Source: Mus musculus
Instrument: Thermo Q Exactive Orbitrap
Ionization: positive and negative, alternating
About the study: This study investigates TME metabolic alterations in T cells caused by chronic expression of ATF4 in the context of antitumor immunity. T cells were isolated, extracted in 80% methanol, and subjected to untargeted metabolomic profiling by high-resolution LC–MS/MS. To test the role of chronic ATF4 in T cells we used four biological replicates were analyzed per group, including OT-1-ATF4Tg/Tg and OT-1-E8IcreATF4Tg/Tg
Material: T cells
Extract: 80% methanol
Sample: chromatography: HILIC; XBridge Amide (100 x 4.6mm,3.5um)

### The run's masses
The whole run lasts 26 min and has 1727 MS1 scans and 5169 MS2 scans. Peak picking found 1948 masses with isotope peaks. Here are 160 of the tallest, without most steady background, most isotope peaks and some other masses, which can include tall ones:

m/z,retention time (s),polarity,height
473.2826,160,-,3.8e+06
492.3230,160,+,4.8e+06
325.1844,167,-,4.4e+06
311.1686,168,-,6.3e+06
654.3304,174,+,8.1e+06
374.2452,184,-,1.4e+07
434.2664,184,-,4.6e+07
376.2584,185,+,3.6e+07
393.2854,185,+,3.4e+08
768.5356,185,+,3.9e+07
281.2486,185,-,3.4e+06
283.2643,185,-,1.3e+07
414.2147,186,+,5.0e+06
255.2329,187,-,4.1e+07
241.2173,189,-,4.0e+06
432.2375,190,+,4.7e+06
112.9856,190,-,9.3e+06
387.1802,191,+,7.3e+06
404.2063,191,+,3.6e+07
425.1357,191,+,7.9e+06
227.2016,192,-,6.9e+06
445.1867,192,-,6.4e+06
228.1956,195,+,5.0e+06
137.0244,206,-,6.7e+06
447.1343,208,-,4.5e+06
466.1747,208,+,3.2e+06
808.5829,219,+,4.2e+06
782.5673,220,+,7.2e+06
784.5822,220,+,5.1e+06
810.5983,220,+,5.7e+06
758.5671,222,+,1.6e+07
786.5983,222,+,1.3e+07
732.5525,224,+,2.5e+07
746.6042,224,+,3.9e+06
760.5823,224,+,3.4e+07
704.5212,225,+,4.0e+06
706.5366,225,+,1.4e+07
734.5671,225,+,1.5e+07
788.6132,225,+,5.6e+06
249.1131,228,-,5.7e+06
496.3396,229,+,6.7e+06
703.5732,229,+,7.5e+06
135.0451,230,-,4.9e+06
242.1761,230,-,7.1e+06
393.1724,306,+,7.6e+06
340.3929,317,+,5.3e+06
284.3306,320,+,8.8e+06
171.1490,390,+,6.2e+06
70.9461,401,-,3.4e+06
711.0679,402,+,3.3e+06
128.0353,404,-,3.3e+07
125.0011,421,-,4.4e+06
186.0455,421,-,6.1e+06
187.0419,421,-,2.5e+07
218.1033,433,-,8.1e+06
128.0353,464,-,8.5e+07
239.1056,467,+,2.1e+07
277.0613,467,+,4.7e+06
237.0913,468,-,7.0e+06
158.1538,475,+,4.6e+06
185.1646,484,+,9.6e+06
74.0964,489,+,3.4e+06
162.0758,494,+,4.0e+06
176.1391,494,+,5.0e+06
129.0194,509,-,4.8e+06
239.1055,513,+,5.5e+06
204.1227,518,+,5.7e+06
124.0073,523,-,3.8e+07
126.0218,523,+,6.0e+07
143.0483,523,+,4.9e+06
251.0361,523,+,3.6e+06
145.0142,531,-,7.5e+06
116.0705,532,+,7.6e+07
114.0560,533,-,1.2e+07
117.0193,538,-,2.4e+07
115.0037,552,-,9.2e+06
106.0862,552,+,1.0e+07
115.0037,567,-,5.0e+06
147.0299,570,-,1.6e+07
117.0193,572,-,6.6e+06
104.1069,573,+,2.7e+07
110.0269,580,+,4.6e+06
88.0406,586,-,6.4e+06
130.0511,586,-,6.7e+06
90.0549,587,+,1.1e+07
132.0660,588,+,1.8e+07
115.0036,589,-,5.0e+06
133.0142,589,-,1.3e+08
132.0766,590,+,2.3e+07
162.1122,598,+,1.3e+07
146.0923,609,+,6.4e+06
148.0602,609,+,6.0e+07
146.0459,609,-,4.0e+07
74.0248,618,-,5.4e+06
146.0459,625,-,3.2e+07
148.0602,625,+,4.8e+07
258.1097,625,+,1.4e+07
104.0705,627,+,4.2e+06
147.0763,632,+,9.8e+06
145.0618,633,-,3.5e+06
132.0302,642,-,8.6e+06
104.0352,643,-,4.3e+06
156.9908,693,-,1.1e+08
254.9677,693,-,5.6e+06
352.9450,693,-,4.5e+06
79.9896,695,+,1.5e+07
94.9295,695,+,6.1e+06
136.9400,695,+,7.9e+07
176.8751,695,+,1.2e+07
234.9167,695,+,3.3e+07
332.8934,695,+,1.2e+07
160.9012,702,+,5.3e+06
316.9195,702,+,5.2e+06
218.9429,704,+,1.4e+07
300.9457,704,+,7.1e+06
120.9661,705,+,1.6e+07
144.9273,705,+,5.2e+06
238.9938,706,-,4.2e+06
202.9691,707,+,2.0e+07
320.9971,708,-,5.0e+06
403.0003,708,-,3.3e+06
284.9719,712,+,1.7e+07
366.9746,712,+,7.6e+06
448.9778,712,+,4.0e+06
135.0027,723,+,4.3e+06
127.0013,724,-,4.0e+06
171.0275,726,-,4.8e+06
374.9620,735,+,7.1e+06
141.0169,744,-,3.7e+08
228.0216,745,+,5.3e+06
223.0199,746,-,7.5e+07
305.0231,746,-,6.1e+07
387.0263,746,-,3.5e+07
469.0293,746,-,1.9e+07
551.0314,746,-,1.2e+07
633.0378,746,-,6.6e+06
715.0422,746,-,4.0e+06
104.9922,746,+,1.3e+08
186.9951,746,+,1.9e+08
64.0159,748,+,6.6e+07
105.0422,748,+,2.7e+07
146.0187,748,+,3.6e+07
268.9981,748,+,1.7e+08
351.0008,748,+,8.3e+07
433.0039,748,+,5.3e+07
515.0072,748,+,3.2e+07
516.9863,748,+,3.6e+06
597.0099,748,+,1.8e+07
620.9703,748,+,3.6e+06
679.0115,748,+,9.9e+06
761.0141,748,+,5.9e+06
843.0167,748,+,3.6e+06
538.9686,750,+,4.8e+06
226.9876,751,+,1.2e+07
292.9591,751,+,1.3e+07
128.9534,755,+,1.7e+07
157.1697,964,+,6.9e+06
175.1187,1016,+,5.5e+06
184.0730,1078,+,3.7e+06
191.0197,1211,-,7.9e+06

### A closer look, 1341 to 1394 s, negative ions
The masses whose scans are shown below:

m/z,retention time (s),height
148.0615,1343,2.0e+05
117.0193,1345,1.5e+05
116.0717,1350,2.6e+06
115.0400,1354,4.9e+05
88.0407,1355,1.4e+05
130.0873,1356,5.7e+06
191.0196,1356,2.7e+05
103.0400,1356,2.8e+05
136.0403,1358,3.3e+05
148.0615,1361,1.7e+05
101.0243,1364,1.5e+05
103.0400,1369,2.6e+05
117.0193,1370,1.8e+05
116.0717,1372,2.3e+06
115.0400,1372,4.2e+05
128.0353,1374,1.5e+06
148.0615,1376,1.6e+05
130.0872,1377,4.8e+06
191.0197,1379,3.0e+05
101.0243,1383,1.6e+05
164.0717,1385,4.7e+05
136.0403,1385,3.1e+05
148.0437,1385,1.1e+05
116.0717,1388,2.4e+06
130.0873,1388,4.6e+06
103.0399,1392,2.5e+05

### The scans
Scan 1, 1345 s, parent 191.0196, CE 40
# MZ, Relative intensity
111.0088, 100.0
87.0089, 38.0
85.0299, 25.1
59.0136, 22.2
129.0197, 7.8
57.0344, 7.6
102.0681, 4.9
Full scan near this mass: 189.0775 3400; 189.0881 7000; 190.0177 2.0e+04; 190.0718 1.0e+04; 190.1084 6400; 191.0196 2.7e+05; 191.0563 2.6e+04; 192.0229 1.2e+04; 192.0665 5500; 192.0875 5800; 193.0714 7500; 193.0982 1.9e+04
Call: C6H8O7, seen as [M-H]-. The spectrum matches Citric acid, O=C(O)CC(O)(CC(=O)O)C(=O)O (MSI level 2).
Fragment ions: 57.0344 C3H5O- (loss of C3H2O6); 59.0136 C2H3O2- acetate or sugar cross-ring ion; 85.0299 C4H5O2- (loss of C2H2O5); 87.0089 C3H3O3- (loss of C3H4O4); 111.0088 C5H3O3- (loss of CH4O4); 129.0197 C5H5O4- (loss of CH2O3)

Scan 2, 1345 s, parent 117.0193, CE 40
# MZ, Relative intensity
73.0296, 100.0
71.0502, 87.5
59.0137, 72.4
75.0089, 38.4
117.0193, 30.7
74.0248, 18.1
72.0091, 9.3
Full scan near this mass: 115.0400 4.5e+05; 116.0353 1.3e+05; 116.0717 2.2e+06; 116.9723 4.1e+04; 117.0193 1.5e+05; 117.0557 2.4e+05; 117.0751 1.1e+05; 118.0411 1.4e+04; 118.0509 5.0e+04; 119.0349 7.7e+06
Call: The ion is C4H5O4-. (p = 1.00).
Fragment ions: 59.0137 C2H3O2- (loss of C2H2O2); 73.0296 C3H5O2- (loss of CO2); 75.0089 C2H3O3- (loss of C2H2O); 117.0193 precursor

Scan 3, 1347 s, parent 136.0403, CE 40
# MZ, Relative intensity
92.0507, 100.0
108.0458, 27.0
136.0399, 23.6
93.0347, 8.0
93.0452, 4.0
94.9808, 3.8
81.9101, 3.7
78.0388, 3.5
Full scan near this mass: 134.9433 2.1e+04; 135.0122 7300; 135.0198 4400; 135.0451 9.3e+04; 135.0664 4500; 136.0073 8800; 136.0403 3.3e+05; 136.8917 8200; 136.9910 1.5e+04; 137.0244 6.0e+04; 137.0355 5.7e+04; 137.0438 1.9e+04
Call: C7H6NO2-; most likely C7H7NO2 as [M-H]-. No structure assigned. (p = 0.98).
Chance of each structure for C7H7NO2 [M-H]-: 0.05 2-Aminobenzoic acid, Nc1ccccc1C(=O)O; 0.03 N-hydroxy-N-phenylformamide, O=CN(O)c1ccccc1; 0.03 4-aminobenzoic acid, Nc1ccc(C(=O)O)cc1; 0.89 something else
Fragment ions: 92.0507 C6H6N- (loss of CO2); 93.0347 C6H5O- (loss of HNCO); 108.0458 C6H6NO- (loss of CO); 136.0399 precursor

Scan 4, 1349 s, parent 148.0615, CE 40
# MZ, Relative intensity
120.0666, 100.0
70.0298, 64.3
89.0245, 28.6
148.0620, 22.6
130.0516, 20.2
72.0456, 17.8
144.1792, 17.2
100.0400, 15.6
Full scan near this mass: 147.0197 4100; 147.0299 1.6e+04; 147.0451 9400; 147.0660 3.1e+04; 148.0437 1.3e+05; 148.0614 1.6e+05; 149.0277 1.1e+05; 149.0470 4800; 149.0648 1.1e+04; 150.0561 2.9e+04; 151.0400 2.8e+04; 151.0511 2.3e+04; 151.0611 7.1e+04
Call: Ion formula probably C5H10NO4-. (p = 0.78).
Fragment ions: 70.0298 C3H4NO- (loss of C2H6O3); 72.0456 C3H6NO- (loss of C2H4O3); 89.0245 C3H5O3- (loss of C2H5NO); 100.0400 C4H6NO2- (loss of CH4O2); 120.0666 C4H10NO3- (loss of CO); 130.0516 C5H8NO3- (loss of H2O); 148.0620 precursor

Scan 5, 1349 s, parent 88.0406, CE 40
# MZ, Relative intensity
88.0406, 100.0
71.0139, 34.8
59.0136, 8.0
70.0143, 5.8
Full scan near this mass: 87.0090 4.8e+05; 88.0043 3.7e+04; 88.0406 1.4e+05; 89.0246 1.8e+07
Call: The ion is C3H6NO2-. May be an in-source fragment. (p = 0.98).
Fragment ions: 59.0136 C2H3O2- (loss of CH3N); 71.0139 C3H3O2- (loss of NH3); 88.0406 precursor

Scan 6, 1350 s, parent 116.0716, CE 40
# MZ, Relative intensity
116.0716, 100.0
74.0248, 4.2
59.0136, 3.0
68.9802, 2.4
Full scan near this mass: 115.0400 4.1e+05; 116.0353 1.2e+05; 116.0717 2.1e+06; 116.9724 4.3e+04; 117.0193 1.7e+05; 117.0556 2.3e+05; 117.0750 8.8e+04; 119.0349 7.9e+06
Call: The ion is C5H10NO2-. (p = 0.99).
Fragment ions: 59.0136 C2H3O2- (loss of C3H7N); 74.0248 C2H4NO2- (loss of C3H6); 116.0716 precursor

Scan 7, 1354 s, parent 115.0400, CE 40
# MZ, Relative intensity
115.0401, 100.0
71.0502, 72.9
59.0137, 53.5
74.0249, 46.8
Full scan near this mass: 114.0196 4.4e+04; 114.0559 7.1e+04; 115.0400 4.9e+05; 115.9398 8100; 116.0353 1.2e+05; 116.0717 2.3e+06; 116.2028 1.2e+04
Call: C5H7O3-; most likely C5H8O3 as [M-H]-. No structure assigned. (p = 0.99).
Chance of each structure for C5H8O3 [M-H]-: 0.28 5-oxopentanoate, O=CCCCC(=O)O; 0.09 3-hydroxypent-3-enoic acid, CC=C(O)CC(=O)O; 0.03 4-hydroxypent-2-enoic acid, CC(O)C=CC(=O)O; 0.60 something else
Fragment ions: 59.0137 C2H3O2- (loss of C3H4O); 71.0502 C4H7O- (loss of CO2); 115.0401 precursor

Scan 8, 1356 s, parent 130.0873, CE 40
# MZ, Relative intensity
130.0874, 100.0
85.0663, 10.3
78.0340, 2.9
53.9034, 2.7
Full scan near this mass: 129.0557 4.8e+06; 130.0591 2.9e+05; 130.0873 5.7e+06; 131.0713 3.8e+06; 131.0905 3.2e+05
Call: The ion is C6H12NO2-. (p = 1.00).
Fragment ions: 78.0340 C5H4N-; 85.0663 C5H9O- (loss of CH3NO); 130.0874 precursor

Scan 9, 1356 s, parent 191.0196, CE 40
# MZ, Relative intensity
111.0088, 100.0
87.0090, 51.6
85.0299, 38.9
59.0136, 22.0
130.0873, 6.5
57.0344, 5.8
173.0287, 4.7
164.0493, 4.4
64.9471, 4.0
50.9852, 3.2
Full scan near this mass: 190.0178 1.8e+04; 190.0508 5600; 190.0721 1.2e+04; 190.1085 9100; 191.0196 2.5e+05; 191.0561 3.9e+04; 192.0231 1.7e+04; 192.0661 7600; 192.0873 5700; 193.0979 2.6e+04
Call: Neutral formula C6H8O7 ([M-H]-); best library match Citric acid, SMILES O=C(O)CC(O)(CC(=O)O)C(=O)O.
Fragment ions: 57.0344 C3H5O- (loss of C3H2O6); 59.0136 C2H3O2- acetate or sugar cross-ring ion; 85.0299 C4H5O2- (loss of C2H2O5); 87.0090 C3H3O3- (loss of C3H4O4); 111.0088 C5H3O3- (loss of CH4O4)

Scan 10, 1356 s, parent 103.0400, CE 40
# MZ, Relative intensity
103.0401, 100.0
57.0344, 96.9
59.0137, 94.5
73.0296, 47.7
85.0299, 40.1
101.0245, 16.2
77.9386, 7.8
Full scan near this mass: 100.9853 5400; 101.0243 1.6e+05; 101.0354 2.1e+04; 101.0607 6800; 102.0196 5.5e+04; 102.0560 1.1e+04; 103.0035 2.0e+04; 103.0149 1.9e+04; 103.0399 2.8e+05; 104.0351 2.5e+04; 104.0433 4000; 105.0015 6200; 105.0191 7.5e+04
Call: The ion is C4H7O3-. (p = 1.00).
Fragment ions: 57.0344 C3H5O- (loss of CH2O2); 59.0137 C2H3O2- (loss of C2H4O); 73.0296 C3H5O2- (loss of CH2O); 85.0299 C4H5O2- (loss of H2O); 103.0401 precursor

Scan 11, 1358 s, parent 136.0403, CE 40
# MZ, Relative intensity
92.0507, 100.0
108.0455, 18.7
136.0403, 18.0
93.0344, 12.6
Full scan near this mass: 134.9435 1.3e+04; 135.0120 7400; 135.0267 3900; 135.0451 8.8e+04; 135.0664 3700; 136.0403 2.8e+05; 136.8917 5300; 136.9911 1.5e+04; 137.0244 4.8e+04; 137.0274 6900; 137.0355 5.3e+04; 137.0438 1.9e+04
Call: C7H6NO2-; most likely C7H7NO2 as [M-H]-. No structure assigned. (p = 0.98).
Chance of each structure for C7H7NO2 [M-H]-: 0.05 2-Aminobenzoic acid, Nc1ccccc1C(=O)O; 0.03 N-hydroxy-N-phenylformamide, O=CN(O)c1ccccc1; 0.03 4-aminobenzoic acid, Nc1ccc(C(=O)O)cc1; 0.89 something else
Fragment ions: 92.0507 C6H6N- (loss of CO2); 93.0344 C6H5O- (loss of HNCO); 108.0455 C6H6NO- (loss of CO); 136.0403 precursor

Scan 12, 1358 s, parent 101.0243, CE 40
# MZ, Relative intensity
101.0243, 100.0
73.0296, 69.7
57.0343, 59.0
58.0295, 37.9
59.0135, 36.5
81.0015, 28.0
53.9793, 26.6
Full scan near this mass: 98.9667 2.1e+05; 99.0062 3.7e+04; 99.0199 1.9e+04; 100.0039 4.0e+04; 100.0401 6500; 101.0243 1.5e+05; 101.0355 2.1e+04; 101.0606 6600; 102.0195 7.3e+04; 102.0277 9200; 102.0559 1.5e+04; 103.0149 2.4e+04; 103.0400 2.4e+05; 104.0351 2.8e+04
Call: C4H5O3-; most likely C4H6O3 as [M-H]-. No structure assigned. (p = 0.97).
Chance of each structure for C4H6O3 [M-H]-: 0.35 2-Oxobutyric acid, CCC(=O)C(=O)O; 0.06 Methylmalonic acid semialdehyde, CC(C=O)C(=O)O; 0.05 Methyl pyruvate, COC(=O)C(C)=O; 0.04 3-hydroxybut-2-enoic acid, CC(O)=CC(=O)O; 0.03 1-hydroxybutane-2,3-dione, CC(=O)C(=O)CO (in silico); 0.47 something else
Fragment ions: 57.0343 C3H5O- (loss of CO2); 59.0135 C2H3O2- (loss of C2H2O); 73.0296 C3H5O2- (loss of CO); 101.0243 precursor

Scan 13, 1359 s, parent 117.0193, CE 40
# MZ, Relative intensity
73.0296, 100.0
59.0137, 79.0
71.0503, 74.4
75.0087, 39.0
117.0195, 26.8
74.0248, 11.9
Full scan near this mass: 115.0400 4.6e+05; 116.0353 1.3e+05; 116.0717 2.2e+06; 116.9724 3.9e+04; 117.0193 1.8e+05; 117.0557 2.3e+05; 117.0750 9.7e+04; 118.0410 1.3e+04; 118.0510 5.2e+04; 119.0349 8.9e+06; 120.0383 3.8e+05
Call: The ion is C4H5O4-. (p = 1.00).
Fragment ions: 59.0137 C2H3O2- (loss of C2H2O2); 73.0296 C3H5O2- (loss of CO2); 75.0087 C2H3O3- (loss of C2H2O); 117.0195 precursor

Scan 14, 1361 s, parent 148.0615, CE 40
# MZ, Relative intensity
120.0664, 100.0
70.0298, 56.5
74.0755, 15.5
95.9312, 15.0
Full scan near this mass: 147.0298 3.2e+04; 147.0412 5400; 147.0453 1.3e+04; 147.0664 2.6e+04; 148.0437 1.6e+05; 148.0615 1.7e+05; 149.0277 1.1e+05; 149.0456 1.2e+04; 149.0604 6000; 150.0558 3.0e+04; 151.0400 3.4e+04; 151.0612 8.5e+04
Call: The ion is C5H10NO4-. (p = 0.92).
Fragment ions: 70.0298 C3H4NO- (loss of C2H6O3); 120.0664 C4H10NO3- (loss of CO)

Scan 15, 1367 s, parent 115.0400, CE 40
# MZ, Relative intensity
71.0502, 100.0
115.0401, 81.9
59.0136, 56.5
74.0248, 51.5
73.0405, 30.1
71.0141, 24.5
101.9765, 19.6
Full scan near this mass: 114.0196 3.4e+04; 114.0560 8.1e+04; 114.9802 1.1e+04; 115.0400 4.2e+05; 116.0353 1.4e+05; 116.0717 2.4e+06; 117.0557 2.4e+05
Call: C5H7O3-; most likely C5H8O3 as [M-H]-. No structure assigned. (p = 0.96).
Chance of each structure for C5H8O3 [M-H]-: 0.28 5-oxopentanoate, O=CCCCC(=O)O; 0.09 3-hydroxypent-3-enoic acid, CC=C(O)CC(=O)O; 0.03 4-hydroxypent-2-enoic acid, CC(O)C=CC(=O)O; 0.60 something else
Fragment ions: 59.0136 C2H3O2- (loss of C3H4O); 71.0141 C3H3O2- (loss of C2H4O); 71.0502 C4H7O- (loss of CO2); 115.0401 precursor

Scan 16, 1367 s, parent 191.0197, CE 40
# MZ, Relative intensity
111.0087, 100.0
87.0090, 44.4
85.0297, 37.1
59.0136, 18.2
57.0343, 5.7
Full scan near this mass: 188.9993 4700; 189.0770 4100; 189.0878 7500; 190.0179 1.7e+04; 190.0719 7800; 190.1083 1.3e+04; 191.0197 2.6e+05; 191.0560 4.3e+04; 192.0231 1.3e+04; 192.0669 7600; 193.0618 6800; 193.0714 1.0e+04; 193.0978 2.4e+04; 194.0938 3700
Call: [M-H]-, C6H8O7, O=C(O)CC(O)(CC(=O)O)C(=O)O, Citric acid [level 2].
Fragment ions: 57.0343 C3H5O- (loss of C3H2O6); 59.0136 C2H3O2- acetate or sugar cross-ring ion; 85.0297 C4H5O2- (loss of C2H2O5); 87.0090 C3H3O3- (loss of C3H4O4); 111.0087 C5H3O3- (loss of CH4O4)

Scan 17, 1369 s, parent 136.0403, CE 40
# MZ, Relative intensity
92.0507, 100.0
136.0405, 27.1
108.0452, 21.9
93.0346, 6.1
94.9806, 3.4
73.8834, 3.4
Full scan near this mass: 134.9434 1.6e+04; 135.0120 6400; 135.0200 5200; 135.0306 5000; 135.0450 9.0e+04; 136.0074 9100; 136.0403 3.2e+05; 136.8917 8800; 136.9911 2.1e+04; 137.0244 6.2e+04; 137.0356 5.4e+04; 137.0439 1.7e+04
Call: C7H6NO2-; most likely C7H7NO2 as [M-H]-. No structure assigned. (p = 0.98).
Chance of each structure for C7H7NO2 [M-H]-: 0.05 2-Aminobenzoic acid, Nc1ccccc1C(=O)O; 0.03 N-hydroxy-N-phenylformamide, O=CN(O)c1ccccc1; 0.03 4-aminobenzoic acid, Nc1ccc(C(=O)O)cc1; 0.89 something else
Fragment ions: 92.0507 C6H6N- (loss of CO2); 93.0346 C6H5O- (loss of HNCO); 108.0452 C6H6NO- (loss of CO); 136.0405 precursor

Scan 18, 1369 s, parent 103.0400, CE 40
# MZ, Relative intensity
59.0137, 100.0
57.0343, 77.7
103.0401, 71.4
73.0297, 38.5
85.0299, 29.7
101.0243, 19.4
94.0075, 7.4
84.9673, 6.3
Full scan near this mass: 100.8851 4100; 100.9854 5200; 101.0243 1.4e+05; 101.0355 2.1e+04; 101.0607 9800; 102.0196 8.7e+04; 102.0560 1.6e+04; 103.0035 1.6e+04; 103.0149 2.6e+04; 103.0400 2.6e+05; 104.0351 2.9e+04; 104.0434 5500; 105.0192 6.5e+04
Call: The ion is C4H7O3-. (p = 1.00).
Fragment ions: 57.0343 C3H5O- (loss of CH2O2); 59.0137 C2H3O2- (loss of C2H4O); 73.0297 C3H5O2- (loss of CH2O); 85.0299 C4H5O2- (loss of H2O); 103.0401 precursor

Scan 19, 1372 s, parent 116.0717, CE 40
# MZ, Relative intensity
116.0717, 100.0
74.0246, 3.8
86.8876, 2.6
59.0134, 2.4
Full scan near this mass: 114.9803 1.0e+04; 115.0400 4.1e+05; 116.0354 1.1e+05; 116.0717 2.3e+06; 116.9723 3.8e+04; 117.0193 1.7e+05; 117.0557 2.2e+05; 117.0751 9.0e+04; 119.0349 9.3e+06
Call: The ion is C5H10NO2-. (p = 0.98).
Fragment ions: 59.0134 C2H3O2- (loss of C3H7N); 74.0246 C2H4NO2- (loss of C3H6); 116.0717 precursor

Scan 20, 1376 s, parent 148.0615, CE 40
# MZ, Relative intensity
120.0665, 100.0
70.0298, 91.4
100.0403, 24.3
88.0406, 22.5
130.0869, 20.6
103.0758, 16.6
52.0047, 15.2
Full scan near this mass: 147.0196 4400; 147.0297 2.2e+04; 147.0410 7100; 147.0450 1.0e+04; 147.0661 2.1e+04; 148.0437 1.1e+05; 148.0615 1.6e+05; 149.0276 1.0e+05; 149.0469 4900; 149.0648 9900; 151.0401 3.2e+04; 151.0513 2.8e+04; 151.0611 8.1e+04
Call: The ion is C5H10NO4-. (p = 1.00).
Fragment ions: 70.0298 C3H4NO- (loss of C2H6O3); 88.0406 C3H6NO2- (loss of C2H4O2); 100.0403 C4H6NO2- (loss of CH4O2); 120.0665 C4H10NO3- (loss of CO)

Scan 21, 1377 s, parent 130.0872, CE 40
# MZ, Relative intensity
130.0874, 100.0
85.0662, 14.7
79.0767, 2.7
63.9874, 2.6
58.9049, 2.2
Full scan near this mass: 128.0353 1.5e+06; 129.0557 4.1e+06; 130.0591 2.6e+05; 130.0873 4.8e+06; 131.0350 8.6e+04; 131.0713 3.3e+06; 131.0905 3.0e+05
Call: The ion is C6H12NO2-. (p = 0.98).
Fragment ions: 85.0662 C5H9O- (loss of CH3NO); 130.0874 precursor

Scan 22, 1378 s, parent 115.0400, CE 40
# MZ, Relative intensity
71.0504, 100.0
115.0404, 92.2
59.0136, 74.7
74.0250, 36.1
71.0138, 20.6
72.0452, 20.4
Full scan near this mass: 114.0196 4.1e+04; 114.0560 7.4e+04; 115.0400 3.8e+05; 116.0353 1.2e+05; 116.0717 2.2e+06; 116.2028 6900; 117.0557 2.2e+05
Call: C5H7O3-; most likely C5H8O3 as [M-H]-. No structure assigned. (p = 0.97).
Chance of each structure for C5H8O3 [M-H]-: 0.34 5-oxopentanoate, O=CCCCC(=O)O; 0.66 something else
Fragment ions: 59.0136 C2H3O2- (loss of C3H4O); 71.0138 C3H3O2- (loss of C2H4O); 71.0504 C4H7O- (loss of CO2); 115.0404 precursor

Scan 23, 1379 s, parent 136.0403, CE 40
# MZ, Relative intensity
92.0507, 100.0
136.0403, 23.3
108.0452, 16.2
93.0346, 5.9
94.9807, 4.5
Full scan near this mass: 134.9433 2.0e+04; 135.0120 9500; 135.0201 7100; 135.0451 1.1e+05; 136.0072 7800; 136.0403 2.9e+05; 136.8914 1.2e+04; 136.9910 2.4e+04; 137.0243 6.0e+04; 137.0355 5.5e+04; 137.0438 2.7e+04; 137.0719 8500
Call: C7H6NO2-; most likely C7H7NO2 as [M-H]-. No structure assigned. (p = 0.98).
Chance of each structure for C7H7NO2 [M-H]-: 0.05 2-Aminobenzoic acid, Nc1ccccc1C(=O)O; 0.03 N-hydroxy-N-phenylformamide, O=CN(O)c1ccccc1; 0.03 4-aminobenzoic acid, Nc1ccc(C(=O)O)cc1; 0.89 something else
Fragment ions: 92.0507 C6H6N- (loss of CO2); 93.0346 C6H5O- (loss of HNCO); 108.0452 C6H6NO- (loss of CO); 136.0403 precursor

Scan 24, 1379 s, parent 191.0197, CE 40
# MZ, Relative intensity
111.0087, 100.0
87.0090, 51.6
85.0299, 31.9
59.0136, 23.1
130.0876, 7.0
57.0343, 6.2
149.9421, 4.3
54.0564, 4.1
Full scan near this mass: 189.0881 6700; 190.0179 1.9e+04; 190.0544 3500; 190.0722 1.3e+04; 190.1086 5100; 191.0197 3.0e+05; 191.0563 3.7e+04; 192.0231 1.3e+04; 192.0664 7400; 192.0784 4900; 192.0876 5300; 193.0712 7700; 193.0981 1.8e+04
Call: [M-H]-, C6H8O7, O=C(O)CC(O)(CC(=O)O)C(=O)O, Citric acid [level 2].
Fragment ions: 57.0343 C3H5O- (loss of C3H2O6); 59.0136 C2H3O2- acetate or sugar cross-ring ion; 85.0299 C4H5O2- (loss of C2H2O5); 87.0090 C3H3O3- (loss of C3H4O4); 111.0087 C5H3O3- (loss of CH4O4)

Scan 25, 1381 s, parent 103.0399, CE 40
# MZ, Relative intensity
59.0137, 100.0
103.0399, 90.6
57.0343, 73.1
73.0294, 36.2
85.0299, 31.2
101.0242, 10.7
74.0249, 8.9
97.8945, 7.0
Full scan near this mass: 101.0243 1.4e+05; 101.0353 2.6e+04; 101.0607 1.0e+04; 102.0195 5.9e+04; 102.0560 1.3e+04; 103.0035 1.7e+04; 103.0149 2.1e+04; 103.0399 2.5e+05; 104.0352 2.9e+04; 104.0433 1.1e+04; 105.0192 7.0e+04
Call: The ion is C4H7O3-. (p = 1.00).
Fragment ions: 57.0343 C3H5O- (loss of CH2O2); 59.0137 C2H3O2- (loss of C2H4O); 73.0294 C3H5O2- (loss of CH2O); 85.0299 C4H5O2- (loss of H2O); 103.0399 precursor

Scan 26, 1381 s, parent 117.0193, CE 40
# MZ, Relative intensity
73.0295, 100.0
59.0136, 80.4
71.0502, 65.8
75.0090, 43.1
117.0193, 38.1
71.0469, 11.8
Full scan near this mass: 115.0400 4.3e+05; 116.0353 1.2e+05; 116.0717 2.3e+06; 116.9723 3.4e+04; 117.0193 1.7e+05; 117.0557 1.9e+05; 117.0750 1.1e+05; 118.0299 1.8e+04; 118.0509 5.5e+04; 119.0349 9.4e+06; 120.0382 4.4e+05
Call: The ion is C4H5O4-. (p = 1.00).
Fragment ions: 59.0136 C2H3O2- (loss of C2H2O2); 73.0295 C3H5O2- (loss of CO2); 75.0090 C2H3O3- (loss of C2H2O); 117.0193 precursor

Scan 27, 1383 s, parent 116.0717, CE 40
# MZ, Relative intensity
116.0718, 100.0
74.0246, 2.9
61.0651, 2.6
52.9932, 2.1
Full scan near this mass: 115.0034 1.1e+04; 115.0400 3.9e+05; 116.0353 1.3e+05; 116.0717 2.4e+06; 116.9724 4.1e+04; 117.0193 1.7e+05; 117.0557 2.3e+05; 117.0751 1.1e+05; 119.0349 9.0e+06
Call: The ion is C5H10NO2-. (p = 1.00).
Fragment ions: 61.0651 C3H9O- (loss of C2HNO); 74.0246 C2H4NO2- (loss of C3H6); 116.0718 precursor

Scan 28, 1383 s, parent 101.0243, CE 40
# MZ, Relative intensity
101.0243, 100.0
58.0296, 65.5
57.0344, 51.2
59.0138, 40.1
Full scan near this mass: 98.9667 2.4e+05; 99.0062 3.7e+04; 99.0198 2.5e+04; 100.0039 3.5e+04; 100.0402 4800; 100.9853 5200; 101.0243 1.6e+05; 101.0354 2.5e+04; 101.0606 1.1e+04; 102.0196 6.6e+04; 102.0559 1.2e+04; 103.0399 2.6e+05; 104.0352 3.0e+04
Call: C4H5O3-; most likely C4H6O3 as [M-H]-. No structure assigned. (p = 0.84).
Chance of each structure for C4H6O3 [M-H]-: 0.26 3-hydroxybut-3-enoic Acid, C=C(O)CC(=O)O; 0.09 3-hydroxybut-2-enoic acid, CC(O)=CC(=O)O; 0.07 4-hydroxy-4-methyloxetan-2-one, CC1(O)CC(=O)O1; 0.06 Methylmalonic acid semialdehyde, CC(C=O)C(=O)O; 0.52 something else
Fragment ions: 57.0344 C3H5O- (loss of CO2); 59.0138 C2H3O2- (loss of C2H2O); 101.0243 precursor

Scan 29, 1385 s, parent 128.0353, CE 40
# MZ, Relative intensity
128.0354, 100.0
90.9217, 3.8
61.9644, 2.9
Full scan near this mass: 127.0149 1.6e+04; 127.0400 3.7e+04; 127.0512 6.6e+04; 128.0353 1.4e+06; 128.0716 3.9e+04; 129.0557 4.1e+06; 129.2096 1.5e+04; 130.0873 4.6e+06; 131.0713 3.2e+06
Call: The ion is C5H6NO3-. This scan alone may not settle the call.

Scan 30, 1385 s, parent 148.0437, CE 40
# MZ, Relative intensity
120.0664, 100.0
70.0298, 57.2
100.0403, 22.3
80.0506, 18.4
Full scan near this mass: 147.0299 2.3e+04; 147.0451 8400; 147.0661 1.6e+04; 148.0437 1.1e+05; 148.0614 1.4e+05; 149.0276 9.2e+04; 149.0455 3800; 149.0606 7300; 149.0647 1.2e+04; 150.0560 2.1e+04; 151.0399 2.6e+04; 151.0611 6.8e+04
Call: The ion is C5H10NO2S-. This scan alone may not settle the call. Much of the strong signal is not assigned to this ion. The spectrum may be mixed.

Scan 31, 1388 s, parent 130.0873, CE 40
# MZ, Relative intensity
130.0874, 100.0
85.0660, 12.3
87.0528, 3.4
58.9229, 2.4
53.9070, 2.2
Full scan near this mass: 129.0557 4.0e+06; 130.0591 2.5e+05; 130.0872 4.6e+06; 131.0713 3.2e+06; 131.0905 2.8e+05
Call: The ion is C6H12NO2-. (p = 1.00).
Fragment ions: 85.0660 C5H9O- (loss of CH3NO); 130.0874 precursor

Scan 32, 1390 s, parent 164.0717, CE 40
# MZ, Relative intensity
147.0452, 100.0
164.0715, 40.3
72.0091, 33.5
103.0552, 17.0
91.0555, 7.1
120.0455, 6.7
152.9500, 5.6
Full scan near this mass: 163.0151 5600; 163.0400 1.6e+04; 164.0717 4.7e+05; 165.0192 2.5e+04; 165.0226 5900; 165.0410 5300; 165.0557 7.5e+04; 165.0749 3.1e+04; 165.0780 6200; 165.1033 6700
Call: [M-H]- of C9H11NO2, probably Phenylalanine, NC(Cc1ccccc1)C(=O)O. (p = 0.74).
Chance of each structure for C9H11NO2 [M-H]-: 0.74 Phenylalanine, NC(Cc1ccccc1)C(=O)O; 0.26 something else
Fragment ions: 72.0091 C2H2NO2- (loss of C7H8); 91.0555 C7H7- (loss of C2H3NO2); 103.0552 C8H7- (loss of CH3NO2); 120.0455 C7H6NO- (loss of C2H4O); 147.0452 C9H7O2- (loss of NH3); 164.0715 precursor

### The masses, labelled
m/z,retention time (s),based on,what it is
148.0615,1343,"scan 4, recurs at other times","tentatively C5H10NO4- (perhaps background, or a peak's tail)"
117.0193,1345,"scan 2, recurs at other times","C4H5O4- (perhaps background, or a peak's tail)"
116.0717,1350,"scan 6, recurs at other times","C5H10NO2- (perhaps background, or a peak's tail)"
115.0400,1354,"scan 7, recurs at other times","probably C5H8O3 [M-H]- (perhaps background, or a peak's tail)"
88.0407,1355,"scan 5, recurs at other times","C3H6NO2- (perhaps background, or a peak's tail)"
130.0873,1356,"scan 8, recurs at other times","C6H12NO2- (perhaps background, or a peak's tail)"
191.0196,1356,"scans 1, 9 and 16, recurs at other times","putatively Citric acid, C6H8O7 [M-H]- (perhaps background, or a peak's tail)"
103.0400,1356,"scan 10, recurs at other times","C4H7O3- (perhaps background, or a peak's tail)"
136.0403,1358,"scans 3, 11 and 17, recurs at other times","probably C7H7NO2 [M-H]- (perhaps background, or a peak's tail)"
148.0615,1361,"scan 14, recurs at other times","C5H10NO4- (perhaps background, or a peak's tail)"
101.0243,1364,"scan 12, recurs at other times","probably C4H6O3 [M-H]- (perhaps background, or a peak's tail)"
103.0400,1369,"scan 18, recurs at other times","C4H7O3- (perhaps background, or a peak's tail)"
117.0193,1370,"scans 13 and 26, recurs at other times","C4H5O4- (perhaps background, or a peak's tail)"
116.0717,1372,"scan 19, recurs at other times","C5H10NO2- (perhaps background, or a peak's tail)"
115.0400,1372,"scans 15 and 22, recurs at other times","probably C5H8O3 [M-H]- (perhaps background, or a peak's tail)"
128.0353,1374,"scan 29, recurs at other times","probably C5H6NO3- (perhaps background, or a peak's tail)"
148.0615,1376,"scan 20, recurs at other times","C5H10NO4- (perhaps background, or a peak's tail)"
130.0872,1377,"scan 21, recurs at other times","C6H12NO2- (perhaps background, or a peak's tail)"
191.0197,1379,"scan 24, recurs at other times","putatively Citric acid, C6H8O7 [M-H]- (perhaps background, or a peak's tail)"
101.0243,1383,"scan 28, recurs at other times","probably C4H6O3 [M-H]- (perhaps background, or a peak's tail)"
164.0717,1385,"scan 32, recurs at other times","likely Phenylalanine, C9H11NO2 [M-H]- (perhaps background, or a peak's tail)"
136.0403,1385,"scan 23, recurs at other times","probably C7H7NO2 [M-H]- (perhaps background, or a peak's tail)"
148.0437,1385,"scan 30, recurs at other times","probably C5H10NO2S- (the spectrum may be mixed) (perhaps background, or a peak's tail)"
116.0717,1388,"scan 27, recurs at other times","C5H10NO2- (perhaps background, or a peak's tail)"
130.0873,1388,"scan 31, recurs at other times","C6H12NO2- (perhaps background, or a peak's tail)"
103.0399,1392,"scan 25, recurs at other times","C4H7O3- (perhaps background, or a peak's tail)"